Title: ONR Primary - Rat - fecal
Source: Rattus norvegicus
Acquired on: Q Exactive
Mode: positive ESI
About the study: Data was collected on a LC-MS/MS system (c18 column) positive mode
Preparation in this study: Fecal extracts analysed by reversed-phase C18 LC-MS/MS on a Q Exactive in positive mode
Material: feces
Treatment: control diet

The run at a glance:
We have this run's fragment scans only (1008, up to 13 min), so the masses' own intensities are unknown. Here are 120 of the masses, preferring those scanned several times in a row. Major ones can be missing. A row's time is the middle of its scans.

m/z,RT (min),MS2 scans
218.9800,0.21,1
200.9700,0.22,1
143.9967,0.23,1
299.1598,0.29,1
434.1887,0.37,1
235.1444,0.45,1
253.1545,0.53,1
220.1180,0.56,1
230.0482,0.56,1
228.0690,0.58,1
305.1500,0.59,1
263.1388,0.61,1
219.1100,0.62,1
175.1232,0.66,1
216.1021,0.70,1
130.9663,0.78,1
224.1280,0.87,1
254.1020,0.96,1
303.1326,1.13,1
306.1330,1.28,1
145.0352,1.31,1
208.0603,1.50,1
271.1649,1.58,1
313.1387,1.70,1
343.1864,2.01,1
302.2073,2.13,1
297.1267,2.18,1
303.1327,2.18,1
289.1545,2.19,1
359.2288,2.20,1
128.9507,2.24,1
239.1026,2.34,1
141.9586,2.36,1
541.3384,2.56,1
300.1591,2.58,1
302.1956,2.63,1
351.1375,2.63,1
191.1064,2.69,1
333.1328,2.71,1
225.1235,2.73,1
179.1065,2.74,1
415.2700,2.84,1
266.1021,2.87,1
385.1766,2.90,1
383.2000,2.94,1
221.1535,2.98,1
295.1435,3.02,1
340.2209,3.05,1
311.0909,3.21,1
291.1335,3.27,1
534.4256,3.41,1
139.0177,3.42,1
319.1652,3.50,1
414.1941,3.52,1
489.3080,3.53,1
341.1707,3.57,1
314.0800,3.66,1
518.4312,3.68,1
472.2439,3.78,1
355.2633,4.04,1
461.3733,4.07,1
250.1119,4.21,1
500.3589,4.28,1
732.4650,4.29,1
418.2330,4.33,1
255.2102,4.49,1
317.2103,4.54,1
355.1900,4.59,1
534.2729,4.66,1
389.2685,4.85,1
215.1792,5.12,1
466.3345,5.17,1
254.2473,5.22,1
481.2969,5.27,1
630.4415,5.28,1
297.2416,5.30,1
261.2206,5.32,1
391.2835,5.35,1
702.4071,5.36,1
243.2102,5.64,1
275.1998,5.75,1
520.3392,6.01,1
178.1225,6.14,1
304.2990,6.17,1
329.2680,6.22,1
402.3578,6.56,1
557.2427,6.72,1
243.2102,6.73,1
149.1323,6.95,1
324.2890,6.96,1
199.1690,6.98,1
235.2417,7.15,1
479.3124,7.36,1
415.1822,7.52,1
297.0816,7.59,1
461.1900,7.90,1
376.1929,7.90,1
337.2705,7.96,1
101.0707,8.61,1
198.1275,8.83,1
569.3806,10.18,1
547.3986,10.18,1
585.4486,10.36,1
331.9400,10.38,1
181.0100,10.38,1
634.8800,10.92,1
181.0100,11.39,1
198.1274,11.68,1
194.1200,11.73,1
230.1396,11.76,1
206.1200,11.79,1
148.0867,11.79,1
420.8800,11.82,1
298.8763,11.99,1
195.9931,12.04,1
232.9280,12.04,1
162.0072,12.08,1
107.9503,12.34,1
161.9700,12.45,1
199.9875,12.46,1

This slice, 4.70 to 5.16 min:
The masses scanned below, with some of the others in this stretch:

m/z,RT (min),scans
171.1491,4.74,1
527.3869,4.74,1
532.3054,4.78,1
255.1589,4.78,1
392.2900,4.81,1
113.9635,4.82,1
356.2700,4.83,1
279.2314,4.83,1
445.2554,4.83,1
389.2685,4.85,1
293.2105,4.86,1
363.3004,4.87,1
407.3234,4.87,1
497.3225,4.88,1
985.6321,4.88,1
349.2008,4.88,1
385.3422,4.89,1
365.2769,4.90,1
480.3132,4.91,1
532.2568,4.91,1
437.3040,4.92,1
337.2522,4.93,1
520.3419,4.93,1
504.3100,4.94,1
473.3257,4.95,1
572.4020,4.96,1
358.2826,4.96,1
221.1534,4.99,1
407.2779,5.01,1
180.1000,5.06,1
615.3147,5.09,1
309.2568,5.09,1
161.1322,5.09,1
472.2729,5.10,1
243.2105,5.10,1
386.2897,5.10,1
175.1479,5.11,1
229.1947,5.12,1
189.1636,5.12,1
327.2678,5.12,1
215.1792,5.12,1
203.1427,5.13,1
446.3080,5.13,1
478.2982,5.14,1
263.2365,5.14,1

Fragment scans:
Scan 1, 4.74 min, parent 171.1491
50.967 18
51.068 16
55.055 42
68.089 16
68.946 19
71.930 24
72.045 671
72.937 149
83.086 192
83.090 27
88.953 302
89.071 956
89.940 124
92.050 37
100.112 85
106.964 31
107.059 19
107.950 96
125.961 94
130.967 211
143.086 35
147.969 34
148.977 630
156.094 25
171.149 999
Composition C9H19N2O+; not identified further.
Structure candidates for C9H18N2O [M+H]+, most likely first: 3-Cyclohexyl-1,1-dimethylurea, CN(C)C(=O)NC1CCCCC1: 37% | other: 63%
Fragment ions: m/z 55.055 C4H7+ | m/z 72.045 C3H6NO+ loss of C6H13N | m/z 83.086 C6H11+ loss of C3H8N2O | m/z 89.071 C3H9N2O+ loss of C6H10 | m/z 100.112 C6H14N+ loss of C3H5NO | m/z 171.149 C9H19N2O+ precursor

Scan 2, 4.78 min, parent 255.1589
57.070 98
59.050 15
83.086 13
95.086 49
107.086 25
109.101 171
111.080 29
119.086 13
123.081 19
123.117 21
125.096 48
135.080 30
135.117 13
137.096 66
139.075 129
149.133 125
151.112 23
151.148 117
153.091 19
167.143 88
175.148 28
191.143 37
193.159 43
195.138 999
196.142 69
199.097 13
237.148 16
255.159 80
Composition C14H23O4+; not identified further.
Fragment ions: m/z 57.070 C4H9+ | m/z 95.086 C7H11+ | m/z 109.101 C8H13+ | m/z 125.096 C8H13O+ | m/z 137.096 C9H13O+ | m/z 139.075 C8H11O2+ | m/z 149.133 C11H17+ | m/z 151.148 C11H19+ | m/z 167.143 C11H19O+ loss of C3H4O3 | m/z 193.159 C13H21O+ loss of CH2O3 | m/z 195.138 C12H19O2+ loss of C2H4O2 | m/z 255.159 C14H23O4+ precursor

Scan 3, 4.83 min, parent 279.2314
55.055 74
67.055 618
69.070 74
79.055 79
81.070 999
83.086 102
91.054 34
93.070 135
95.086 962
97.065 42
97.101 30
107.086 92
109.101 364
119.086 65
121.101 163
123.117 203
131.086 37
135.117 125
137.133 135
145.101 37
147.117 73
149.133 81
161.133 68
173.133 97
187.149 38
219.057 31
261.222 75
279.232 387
Composition C18H31O2+; not identified further.
Fragment ions: m/z 55.055 C4H7+ | m/z 67.055 C5H7+ | m/z 69.070 C5H9+ | m/z 79.055 C6H7+ | m/z 81.070 C6H9+ | m/z 83.086 C6H11+ | m/z 93.070 C7H9+ | m/z 95.086 C7H11+ | m/z 97.065 C6H9O+ | m/z 107.086 C8H11+ | m/z 109.101 C8H13+ | m/z 119.086 C9H11+ | m/z 121.101 C9H13+ | m/z 123.117 C9H15+ | m/z 135.117 C10H15+ | m/z 137.133 C10H17+ | m/z 147.117 C11H15+ | m/z 149.133 C11H17+ | m/z 161.133 C12H17+ | m/z 261.222 C18H29O+ loss of H2O | m/z 279.232 C18H31O2+ precursor

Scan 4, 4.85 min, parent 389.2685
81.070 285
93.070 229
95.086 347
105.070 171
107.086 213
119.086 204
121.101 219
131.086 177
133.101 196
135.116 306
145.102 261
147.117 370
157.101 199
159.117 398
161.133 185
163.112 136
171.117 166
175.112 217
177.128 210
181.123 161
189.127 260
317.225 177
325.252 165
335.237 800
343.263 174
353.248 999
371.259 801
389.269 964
Composition C24H37O4+; not identified further. Class: Steroids and steroid derivatives.
Fragment ions: m/z 81.070 C6H9+ | m/z 93.070 C7H9+ | m/z 95.086 C7H11+ | m/z 105.070 C8H9+ | m/z 107.086 C8H11+ | m/z 119.086 C9H11+ | m/z 121.101 C9H13+ | m/z 131.086 C10H11+ | m/z 133.101 C10H13+ | m/z 135.116 C10H15+ | m/z 145.102 C11H13+ | m/z 147.117 C11H15+ | m/z 157.101 C12H13+ | m/z 159.117 C12H15+ | m/z 161.133 C12H17+ | m/z 163.112 C11H15O+ | m/z 171.117 C13H15+ | m/z 175.112 C12H15O+ | m/z 177.128 C12H17O+ | m/z 181.123 C11H17O2+ | m/z 189.127 C13H17O+ | m/z 325.252 C23H33O+ loss of CH2O2 + H2O | m/z 335.237 C24H31O+ loss of 3 H2O | m/z 343.263 C23H35O2+ loss of CH2O2 | m/z 353.248 C24H33O2+ loss of 2 H2O | m/z 371.259 C24H35O3+ loss of H2O | m/z 389.269 C24H37O4+ precursor

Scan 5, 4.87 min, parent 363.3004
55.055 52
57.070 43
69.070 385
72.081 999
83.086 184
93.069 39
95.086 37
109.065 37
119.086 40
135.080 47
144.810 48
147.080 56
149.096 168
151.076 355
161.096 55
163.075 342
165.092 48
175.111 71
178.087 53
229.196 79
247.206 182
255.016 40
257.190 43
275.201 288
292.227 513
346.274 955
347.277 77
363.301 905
C22H39N2O2+; most likely C22H38N2O2 as [M+H]+. No structure assigned.
Fragment ions: m/z 55.055 C4H7+ | m/z 57.070 C4H9+ | m/z 69.070 C5H9+ | m/z 72.081 C4H10N+ | m/z 83.086 C6H11+ | m/z 135.080 C9H11O+ | m/z 147.080 C10H11O+ | m/z 149.096 C10H13O+ | m/z 151.076 C9H11O2+ | m/z 161.096 C11H13O+ | m/z 163.075 C10H11O2+ | m/z 165.092 C10H13O2+ | m/z 175.111 C12H15O+ | m/z 178.087 C10H12NO2+ | m/z 229.196 C17H25+ | m/z 247.206 C17H27O+ | m/z 275.201 C18H27O2+ loss of C4H12N2 | m/z 292.227 C18H30NO2+ loss of C4H9N | m/z 346.274 C22H36NO2+ loss of NH3 | m/z 363.301 C22H39N2O2+ precursor

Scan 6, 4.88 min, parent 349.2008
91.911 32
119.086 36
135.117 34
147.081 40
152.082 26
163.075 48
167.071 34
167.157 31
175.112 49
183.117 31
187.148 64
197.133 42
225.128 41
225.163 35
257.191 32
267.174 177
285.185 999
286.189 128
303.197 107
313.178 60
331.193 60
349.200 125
C20H29O5+; most likely C20H28O5 as [M+H]+. No structure assigned.
Fragment ions: m/z 163.075 C10H11O2+ | m/z 175.112 C12H15O+ | m/z 187.148 C14H19+ | m/z 197.133 C15H17+ | m/z 267.174 C19H23O+ | m/z 285.185 C19H25O2+ loss of CH2O2 + H2O | m/z 303.197 C19H27O3+ loss of CH2O2 | m/z 313.178 C20H25O3+ loss of 2 H2O | m/z 349.200 C20H29O5+ precursor

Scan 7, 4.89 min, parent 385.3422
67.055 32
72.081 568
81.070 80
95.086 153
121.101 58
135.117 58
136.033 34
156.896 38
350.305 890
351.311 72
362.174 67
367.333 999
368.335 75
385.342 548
C22H45N2O3+; most likely C22H44N2O3 as [M+H]+. No structure assigned.
Fragment ions: m/z 72.081 C4H10N+ | m/z 81.070 C6H9+ | m/z 95.086 C7H11+ | m/z 121.101 C9H13+ | m/z 135.117 C10H15+ | m/z 350.305 C22H40NO2+ loss of H2O + NH3 | m/z 367.333 C22H43N2O2+ loss of H2O | m/z 385.342 C22H45N2O3+ precursor

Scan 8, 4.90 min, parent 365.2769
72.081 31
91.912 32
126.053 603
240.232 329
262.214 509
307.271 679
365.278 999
Lauramidopropyl betaine, CCCCCCCCCCCC(=O)NCCC[N+](C)(C)CC(=O)[O-] or a close isomer (C19H38N2O3, [M+Na]+). Class: Carboxylic acids and derivatives.
Fragment ions: m/z 72.081 C4H10N+ | m/z 126.053 C4H9NNaO2+ | m/z 240.232 C15H30NO+ | m/z 262.214 C15H29NNaO+ | m/z 307.271 C17H36N2NaO+ loss of C2H2O2 | m/z 365.278 C19H38N2NaO3+ precursor

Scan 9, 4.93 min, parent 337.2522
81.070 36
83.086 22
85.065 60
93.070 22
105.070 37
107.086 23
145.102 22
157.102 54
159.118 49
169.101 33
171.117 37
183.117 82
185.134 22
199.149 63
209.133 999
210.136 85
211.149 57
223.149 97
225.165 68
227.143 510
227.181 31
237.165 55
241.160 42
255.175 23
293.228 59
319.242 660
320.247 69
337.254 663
Tentative composition C24H33O+.
Fragment ions: m/z 85.065 C5H9O+ | m/z 157.102 C12H13+ | m/z 159.118 C12H15+ | m/z 183.117 C14H15+ | m/z 199.149 C15H19+ | m/z 209.133 C16H17+ | m/z 211.149 C16H19+ | m/z 223.149 C17H19+ | m/z 225.165 C17H21+ | m/z 227.143 C16H19O+ | m/z 237.165 C18H21+ | m/z 319.242 C24H31+ loss of H2O | m/z 337.254 C24H33O+ precursor

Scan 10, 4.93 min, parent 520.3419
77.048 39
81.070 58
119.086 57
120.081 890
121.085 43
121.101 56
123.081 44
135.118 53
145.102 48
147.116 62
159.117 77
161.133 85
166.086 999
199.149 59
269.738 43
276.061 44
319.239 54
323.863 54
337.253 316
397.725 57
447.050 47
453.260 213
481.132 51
Composition C33H46NO4+; not identified further. Class: Steroids and steroid derivatives.
Fragment ions: m/z 81.070 C6H9+ | m/z 119.086 C9H11+ | m/z 120.081 C8H10N+ | m/z 121.101 C9H13+ | m/z 123.081 C8H11O+ | m/z 135.118 C10H15+ | m/z 145.102 C11H13+ | m/z 147.116 C11H15+ | m/z 159.117 C12H15+ | m/z 161.133 C12H17+ | m/z 166.086 C9H12NO2+ | m/z 199.149 C15H19+ | m/z 337.253 C24H33O+

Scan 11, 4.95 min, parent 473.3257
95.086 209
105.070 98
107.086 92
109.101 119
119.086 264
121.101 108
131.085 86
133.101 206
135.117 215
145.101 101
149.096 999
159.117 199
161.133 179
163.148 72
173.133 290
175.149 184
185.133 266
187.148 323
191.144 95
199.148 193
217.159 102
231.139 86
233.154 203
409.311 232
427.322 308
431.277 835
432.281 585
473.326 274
C29H45O5+; most likely C29H44O5 as [M+H]+. No structure assigned.
Fragment ions: m/z 95.086 C7H11+ | m/z 105.070 C8H9+ | m/z 107.086 C8H11+ | m/z 109.101 C8H13+ | m/z 119.086 C9H11+ | m/z 121.101 C9H13+ | m/z 131.085 C10H11+ | m/z 133.101 C10H13+ | m/z 135.117 C10H15+ | m/z 145.101 C11H13+ | m/z 149.096 C10H13O+ | m/z 159.117 C12H15+ | m/z 161.133 C12H17+ | m/z 163.148 C12H19+ | m/z 173.133 C13H17+ | m/z 175.149 C13H19+ | m/z 185.133 C14H17+ | m/z 187.148 C14H19+ | m/z 199.148 C15H19+ | m/z 217.159 C15H21O+ | m/z 231.139 C15H19O2+ | m/z 233.154 C15H21O2+ | m/z 409.311 C28H41O2+ loss of CH2O2 + H2O | m/z 427.322 C28H43O3+ loss of CH2O2 | m/z 473.326 C29H45O5+ precursor

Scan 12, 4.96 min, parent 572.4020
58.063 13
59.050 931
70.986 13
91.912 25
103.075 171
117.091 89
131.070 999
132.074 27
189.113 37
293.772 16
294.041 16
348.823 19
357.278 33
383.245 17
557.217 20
C27H58NO11+; most likely C27H54O11 as [M+NH4]+. No structure assigned.
Structure candidates for C27H54O11 [M+NH4]+, most likely first: CC(O)COC(C)COC(C)COC(C)COC(C)COC(C)COC(C)COC(C)COC(C)C(=O)O (in silico): 10% | CC(O)COC(C)COC(C)COC(C)C(=O)OC(C)COC(C)COC(C)COC(C)COC(C)CO: 8% | CC(O)COC(C)COC(C)COC(C)COC(C)COC(C)COC(C)COC(C)COCCC(=O)O: 7% | other: 75%
Fragment ions: m/z 59.050 C3H7O+ | m/z 103.075 C5H11O2+ | m/z 117.091 C6H13O2+ | m/z 131.070 C6H11O3+

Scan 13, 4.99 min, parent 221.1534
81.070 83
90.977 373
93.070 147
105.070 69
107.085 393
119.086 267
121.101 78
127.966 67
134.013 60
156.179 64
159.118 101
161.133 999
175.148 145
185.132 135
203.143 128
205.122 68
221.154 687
Composition C14H21O2+; not identified further.
Fragment ions: m/z 81.070 C6H9+ | m/z 93.070 C7H9+ | m/z 105.070 C8H9+ | m/z 107.085 C8H11+ | m/z 119.086 C9H11+ | m/z 121.101 C9H13+ | m/z 159.118 C12H15+ loss of C2H6O2 | m/z 161.133 C12H17+ loss of C2H4O2 | m/z 175.148 C13H19+ loss of CH2O2 | m/z 185.132 C14H17+ loss of 2 H2O | m/z 203.143 C14H19O+ loss of H2O | m/z 205.122 C13H17O2+ loss of CH4 | m/z 221.154 C14H21O2+ precursor

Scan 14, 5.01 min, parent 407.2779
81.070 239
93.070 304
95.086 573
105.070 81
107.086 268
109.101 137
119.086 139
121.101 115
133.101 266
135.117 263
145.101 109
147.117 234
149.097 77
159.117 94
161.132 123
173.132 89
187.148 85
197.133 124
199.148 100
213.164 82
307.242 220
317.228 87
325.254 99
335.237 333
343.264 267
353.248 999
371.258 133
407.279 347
C24H39O5+; most likely C24H38O5 as [M+H]+. No structure assigned. Class: Steroids and steroid derivatives.
Structure candidates for C24H38O5 [M+H]+, most likely first: CC(CCC(=O)O)C1CCC2C3C(=O)C(O)C4CC(O)CCC4(C)C3CCC12C: 14% | 3alpha,12beta-Dihydroxy-11-oxo-5beta-cholan-24-oic Acid, CC(CCC(=O)O)C1CCC2C3CCC4CC(O)CCC4(C)C3C(=O)C(O)C12C: 6% | 7-Ketodeoxycholic acid, CC(CCC(=O)O)C1CCC2C3C(=O)CC4CC(O)CCC4(C)C3CC(O)C12C: 4% | CC(CCC(=O)O)C1CCC2C3CCC4CC(O)CCC4(C)C3CC(=O)OC12C: 4% | other: 72%
Fragment ions: m/z 81.070 C6H9+ | m/z 93.070 C7H9+ | m/z 95.086 C7H11+ | m/z 105.070 C8H9+ | m/z 107.086 C8H11+ | m/z 109.101 C8H13+ | m/z 119.086 C9H11+ | m/z 121.101 C9H13+ | m/z 133.101 C10H13+ | m/z 135.117 C10H15+ | m/z 145.101 C11H13+ | m/z 147.117 C11H15+ | m/z 149.097 C10H13O+ | m/z 159.117 C12H15+ | m/z 161.132 C12H17+ | m/z 173.132 C13H17+ | m/z 187.148 C14H19+ | m/z 197.133 C15H17+ | m/z 199.148 C15H19+ | m/z 213.164 C16H21+ | m/z 307.242 C23H31+ | m/z 325.254 C23H33O+ | m/z 335.237 C24H31O+ | m/z 343.264 C23H35O2+ loss of CH2O2 + H2O | m/z 353.248 C24H33O2+ loss of 3 H2O | m/z 371.258 C24H35O3+ loss of 2 H2O | m/z 407.279 C24H39O5+ precursor

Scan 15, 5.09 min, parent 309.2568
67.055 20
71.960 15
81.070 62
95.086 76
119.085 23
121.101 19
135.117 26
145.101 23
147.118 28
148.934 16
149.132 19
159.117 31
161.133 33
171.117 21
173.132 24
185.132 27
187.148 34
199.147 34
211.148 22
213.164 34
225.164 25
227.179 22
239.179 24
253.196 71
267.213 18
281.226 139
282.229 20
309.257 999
Composition C23H33+; not identified further. Another ion of the same compound would help confirm this.
Fragment ions: m/z 67.055 C5H7+ | m/z 81.070 C6H9+ | m/z 95.086 C7H11+ | m/z 119.085 C9H11+ | m/z 121.101 C9H13+ | m/z 135.117 C10H15+ | m/z 145.101 C11H13+ | m/z 147.118 C11H15+ | m/z 149.132 C11H17+ | m/z 159.117 C12H15+ | m/z 161.133 C12H17+ | m/z 171.117 C13H15+ | m/z 173.132 C13H17+ | m/z 185.132 C14H17+ | m/z 187.148 C14H19+ | m/z 199.147 C15H19+ | m/z 211.148 C16H19+ loss of C7H14 | m/z 213.164 C16H21+ loss of C7H12 | m/z 225.164 C17H21+ loss of C6H12 | m/z 227.179 C17H23+ loss of C6H10 | m/z 239.179 C18H23+ loss of C5H10 | m/z 253.196 C19H25+ loss of C4H8 | m/z 281.226 C21H29+ loss of C2H4 | m/z 309.257 C23H33+ precursor

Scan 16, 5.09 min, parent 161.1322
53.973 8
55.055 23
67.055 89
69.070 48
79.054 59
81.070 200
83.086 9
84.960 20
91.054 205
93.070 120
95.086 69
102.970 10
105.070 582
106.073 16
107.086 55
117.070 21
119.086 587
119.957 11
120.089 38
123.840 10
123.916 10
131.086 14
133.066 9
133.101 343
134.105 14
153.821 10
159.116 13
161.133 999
Composition C12H17+; not identified further.
Fragment ions: m/z 67.055 C5H7+ loss of C7H10 | m/z 69.070 C5H9+ loss of C7H8 | m/z 79.054 C6H7+ loss of C6H10 | m/z 81.070 C6H9+ loss of C6H8 | m/z 91.054 C7H7+ loss of C5H10 | m/z 93.070 C7H9+ loss of C5H8 | m/z 95.086 C7H11+ loss of C5H6 | m/z 105.070 C8H9+ loss of C4H8 | m/z 107.086 C8H11+ loss of C4H6 | m/z 119.086 C9H11+ loss of C3H6 | m/z 133.101 C10H13+ loss of C2H4 | m/z 161.133 C12H17+ precursor

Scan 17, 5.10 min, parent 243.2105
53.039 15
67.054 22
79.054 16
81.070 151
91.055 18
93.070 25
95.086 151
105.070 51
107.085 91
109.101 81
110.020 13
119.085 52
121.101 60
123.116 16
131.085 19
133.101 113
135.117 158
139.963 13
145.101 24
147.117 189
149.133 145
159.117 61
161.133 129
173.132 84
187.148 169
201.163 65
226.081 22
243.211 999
Composition C18H27+; not identified further.
Fragment ions: m/z 53.039 C4H5+ | m/z 67.054 C5H7+ | m/z 79.054 C6H7+ | m/z 81.070 C6H9+ | m/z 91.055 C7H7+ | m/z 93.070 C7H9+ | m/z 95.086 C7H11+ | m/z 105.070 C8H9+ | m/z 107.085 C8H11+ | m/z 109.101 C8H13+ | m/z 119.085 C9H11+ | m/z 121.101 C9H13+ | m/z 123.116 C9H15+ | m/z 131.085 C10H11+ | m/z 133.101 C10H13+ | m/z 135.117 C10H15+ | m/z 145.101 C11H13+ loss of C7H14 | m/z 147.117 C11H15+ loss of C7H12 | m/z 149.133 C11H17+ loss of C7H10 | m/z 159.117 C12H15+ loss of C6H12 | m/z 161.133 C12H17+ loss of C6H10 | m/z 173.132 C13H17+ loss of C5H10 | m/z 187.148 C14H19+ loss of C4H8 | m/z 201.163 C15H21+ loss of C3H6 | m/z 243.211 C18H27+ precursor

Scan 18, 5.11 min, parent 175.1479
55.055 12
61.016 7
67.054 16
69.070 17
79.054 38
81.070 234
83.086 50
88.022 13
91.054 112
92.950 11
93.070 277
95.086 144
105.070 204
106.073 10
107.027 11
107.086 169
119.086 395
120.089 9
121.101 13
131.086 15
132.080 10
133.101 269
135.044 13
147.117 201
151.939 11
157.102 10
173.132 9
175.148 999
Composition C13H19+; not identified further.
Fragment ions: m/z 67.054 C5H7+ | m/z 69.070 C5H9+ | m/z 79.054 C6H7+ loss of C7H12 | m/z 81.070 C6H9+ loss of C7H10 | m/z 83.086 C6H11+ loss of C7H8 | m/z 91.054 C7H7+ loss of C6H12 | m/z 93.070 C7H9+ loss of C6H10 | m/z 95.086 C7H11+ loss of C6H8 | m/z 105.070 C8H9+ loss of C5H10 | m/z 107.086 C8H11+ loss of C5H8 | m/z 119.086 C9H11+ loss of C4H8 | m/z 133.101 C10H13+ loss of C3H6 | m/z 147.117 C11H15+ loss of C2H4 | m/z 175.148 C13H19+ precursor

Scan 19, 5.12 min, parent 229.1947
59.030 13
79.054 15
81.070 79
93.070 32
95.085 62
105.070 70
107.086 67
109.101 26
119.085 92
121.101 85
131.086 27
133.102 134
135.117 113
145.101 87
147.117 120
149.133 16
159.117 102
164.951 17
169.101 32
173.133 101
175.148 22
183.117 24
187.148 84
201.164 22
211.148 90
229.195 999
Composition C17H25+; not identified further.
Fragment ions: m/z 79.054 C6H7+ | m/z 81.070 C6H9+ | m/z 93.070 C7H9+ | m/z 95.085 C7H11+ | m/z 105.070 C8H9+ | m/z 107.086 C8H11+ | m/z 109.101 C8H13+ | m/z 119.085 C9H11+ | m/z 121.101 C9H13+ | m/z 131.086 C10H11+ loss of C7H14 | m/z 133.102 C10H13+ loss of C7H12 | m/z 135.117 C10H15+ loss of C7H10 | m/z 145.101 C11H13+ loss of C6H12 | m/z 147.117 C11H15+ loss of C6H10 | m/z 149.133 C11H17+ loss of C6H8 | m/z 159.117 C12H15+ loss of C5H10 | m/z 173.133 C13H17+ loss of C4H8 | m/z 175.148 C13H19+ loss of C4H6 | m/z 187.148 C14H19+ loss of C3H6 | m/z 201.164 C15H21+ loss of C2H4 | m/z 229.195 C17H25+ precursor

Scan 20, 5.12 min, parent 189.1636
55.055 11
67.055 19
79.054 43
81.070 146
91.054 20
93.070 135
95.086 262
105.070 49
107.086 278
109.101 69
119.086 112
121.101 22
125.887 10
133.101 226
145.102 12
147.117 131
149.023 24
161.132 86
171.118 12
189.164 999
Composition C14H21+; not identified further.
Fragment ions: m/z 55.055 C4H7+ | m/z 67.055 C5H7+ | m/z 79.054 C6H7+ | m/z 81.070 C6H9+ | m/z 91.054 C7H7+ loss of C7H14 | m/z 93.070 C7H9+ loss of C7H12 | m/z 95.086 C7H11+ loss of C7H10 | m/z 105.070 C8H9+ loss of C6H12 | m/z 107.086 C8H11+ loss of C6H10 | m/z 109.101 C8H13+ loss of C6H8 | m/z 119.086 C9H11+ loss of C5H10 | m/z 121.101 C9H13+ loss of C5H8 | m/z 133.101 C10H13+ loss of C4H8 | m/z 145.102 C11H13+ loss of C3H8 | m/z 147.117 C11H15+ loss of C3H6 | m/z 161.132 C12H17+ loss of C2H4 | m/z 189.164 C14H21+ precursor

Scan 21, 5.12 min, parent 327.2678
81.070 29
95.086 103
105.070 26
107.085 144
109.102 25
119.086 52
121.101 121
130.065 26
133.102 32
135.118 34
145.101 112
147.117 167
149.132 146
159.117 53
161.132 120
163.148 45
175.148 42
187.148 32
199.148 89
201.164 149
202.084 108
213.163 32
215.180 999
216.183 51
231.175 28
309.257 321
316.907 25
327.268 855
Composition C23H35O+; not identified further. Class: Steroids and steroid derivatives.
Fragment ions: m/z 95.086 C7H11+ | m/z 107.085 C8H11+ | m/z 119.086 C9H11+ | m/z 121.101 C9H13+ | m/z 145.101 C11H13+ | m/z 147.117 C11H15+ | m/z 149.132 C11H17+ | m/z 159.117 C12H15+ | m/z 161.132 C12H17+ | m/z 163.148 C12H19+ | m/z 175.148 C13H19+ | m/z 199.148 C15H19+ | m/z 201.164 C15H21+ | m/z 215.180 C16H23+ | m/z 309.257 C23H33+ loss of H2O | m/z 327.268 C23H35O+ precursor

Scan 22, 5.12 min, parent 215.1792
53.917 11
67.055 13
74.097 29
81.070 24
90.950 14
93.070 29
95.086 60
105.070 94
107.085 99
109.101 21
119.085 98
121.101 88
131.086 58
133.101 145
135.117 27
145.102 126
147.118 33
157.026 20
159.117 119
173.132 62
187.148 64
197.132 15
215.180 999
Composition C16H23+; not identified further.
Fragment ions: m/z 67.055 C5H7+ | m/z 81.070 C6H9+ | m/z 93.070 C7H9+ | m/z 95.086 C7H11+ | m/z 105.070 C8H9+ | m/z 107.085 C8H11+ | m/z 109.101 C8H13+ | m/z 119.085 C9H11+ loss of C7H12 | m/z 121.101 C9H13+ loss of C7H10 | m/z 131.086 C10H11+ loss of C6H12 | m/z 133.101 C10H13+ loss of C6H10 | m/z 135.117 C10H15+ loss of C6H8 | m/z 145.102 C11H13+ loss of C5H10 | m/z 147.118 C11H15+ loss of C5H8 | m/z 159.117 C12H15+ loss of C4H8 | m/z 173.132 C13H17+ loss of C3H6 | m/z 187.148 C14H19+ loss of C2H4 | m/z 215.180 C16H23+ precursor

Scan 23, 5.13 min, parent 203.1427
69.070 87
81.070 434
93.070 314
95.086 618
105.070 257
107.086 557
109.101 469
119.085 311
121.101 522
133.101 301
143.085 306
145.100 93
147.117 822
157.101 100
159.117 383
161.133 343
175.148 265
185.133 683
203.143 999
Composition C14H19O+; not identified further.
Fragment ions: m/z 69.070 C5H9+ | m/z 81.070 C6H9+ | m/z 93.070 C7H9+ | m/z 95.086 C7H11+ | m/z 105.070 C8H9+ loss of C6H10O | m/z 107.086 C8H11+ loss of C6H8O | m/z 109.101 C8H13+ loss of C6H6O | m/z 119.085 C9H11+ loss of C5H8O | m/z 121.101 C9H13+ loss of C5H6O | m/z 133.101 C10H13+ loss of C4H6O | m/z 143.085 C11H11+ loss of C3H8O | m/z 145.100 C11H13+ loss of C3H6O | m/z 147.117 C11H15+ loss of C3H4O | m/z 157.101 C12H13+ loss of C2H6O | m/z 159.117 C12H15+ loss of C2H4O | m/z 161.133 C12H17+ loss of C2H2O | m/z 175.148 C13H19+ loss of CO | m/z 185.133 C14H17+ loss of H2O | m/z 203.143 C14H19O+ precursor

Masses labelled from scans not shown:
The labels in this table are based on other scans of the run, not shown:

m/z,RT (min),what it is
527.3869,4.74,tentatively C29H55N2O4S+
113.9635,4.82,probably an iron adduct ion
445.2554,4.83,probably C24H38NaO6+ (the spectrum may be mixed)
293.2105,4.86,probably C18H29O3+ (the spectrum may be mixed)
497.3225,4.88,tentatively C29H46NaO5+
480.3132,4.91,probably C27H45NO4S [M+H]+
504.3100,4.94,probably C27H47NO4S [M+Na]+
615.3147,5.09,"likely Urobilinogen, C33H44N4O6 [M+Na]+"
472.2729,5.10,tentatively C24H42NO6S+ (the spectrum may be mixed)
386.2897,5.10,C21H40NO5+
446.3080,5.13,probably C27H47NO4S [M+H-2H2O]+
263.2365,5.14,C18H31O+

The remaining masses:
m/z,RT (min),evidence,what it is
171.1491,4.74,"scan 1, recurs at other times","C9H19N2O+ (perhaps background, or a peak's tail)"
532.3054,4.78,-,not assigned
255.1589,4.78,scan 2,C14H23O4+
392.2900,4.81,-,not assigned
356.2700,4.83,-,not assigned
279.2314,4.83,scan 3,C18H31O2+
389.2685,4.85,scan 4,C24H37O4+
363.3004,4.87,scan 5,probably C22H38N2O2 [M+H]+
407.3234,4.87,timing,probably [M+Na]+ of the molecule that gives 385.3422 (C22H44N2O3)
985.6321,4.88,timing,probably [2M+Na]+ of the molecule that gives 504.3100 (C27H47NO4S)
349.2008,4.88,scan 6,probably C20H28O5 [M+H]+
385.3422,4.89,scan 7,probably C22H44N2O3 [M+H]+
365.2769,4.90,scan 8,"Lauramidopropyl betaine or an isomer, C19H38N2O3 [M+Na]+, usually a lab contaminant"
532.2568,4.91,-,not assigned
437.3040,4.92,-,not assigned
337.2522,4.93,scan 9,tentatively C24H33O+
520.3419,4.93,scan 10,C33H46NO4+
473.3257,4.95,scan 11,probably C29H44O5 [M+H]+
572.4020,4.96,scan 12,probably C27H54O11 [M+NH4]+
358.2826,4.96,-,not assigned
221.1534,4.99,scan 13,C14H21O2+
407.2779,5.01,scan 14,probably C24H38O5 [M+H]+
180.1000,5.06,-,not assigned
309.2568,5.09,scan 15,probably C23H33+
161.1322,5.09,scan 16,C12H17+
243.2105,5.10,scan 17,C18H27+
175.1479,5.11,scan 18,C13H19+
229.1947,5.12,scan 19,C17H25+
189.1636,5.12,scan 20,C14H21+
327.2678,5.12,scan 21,C23H35O+
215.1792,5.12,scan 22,C16H23+
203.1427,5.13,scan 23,C14H19O+
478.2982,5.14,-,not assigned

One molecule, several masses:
- At 4.89 min, 2 masses probably come from one molecule, C22H44N2O3: 385.3422 [M+H]+ and 407.3234 [M+Na]+.
- At 4.94 min, 2 masses probably come from one molecule, C27H47NO4S: 504.3100 [M+Na]+ and 985.6321 [2M+Na]+.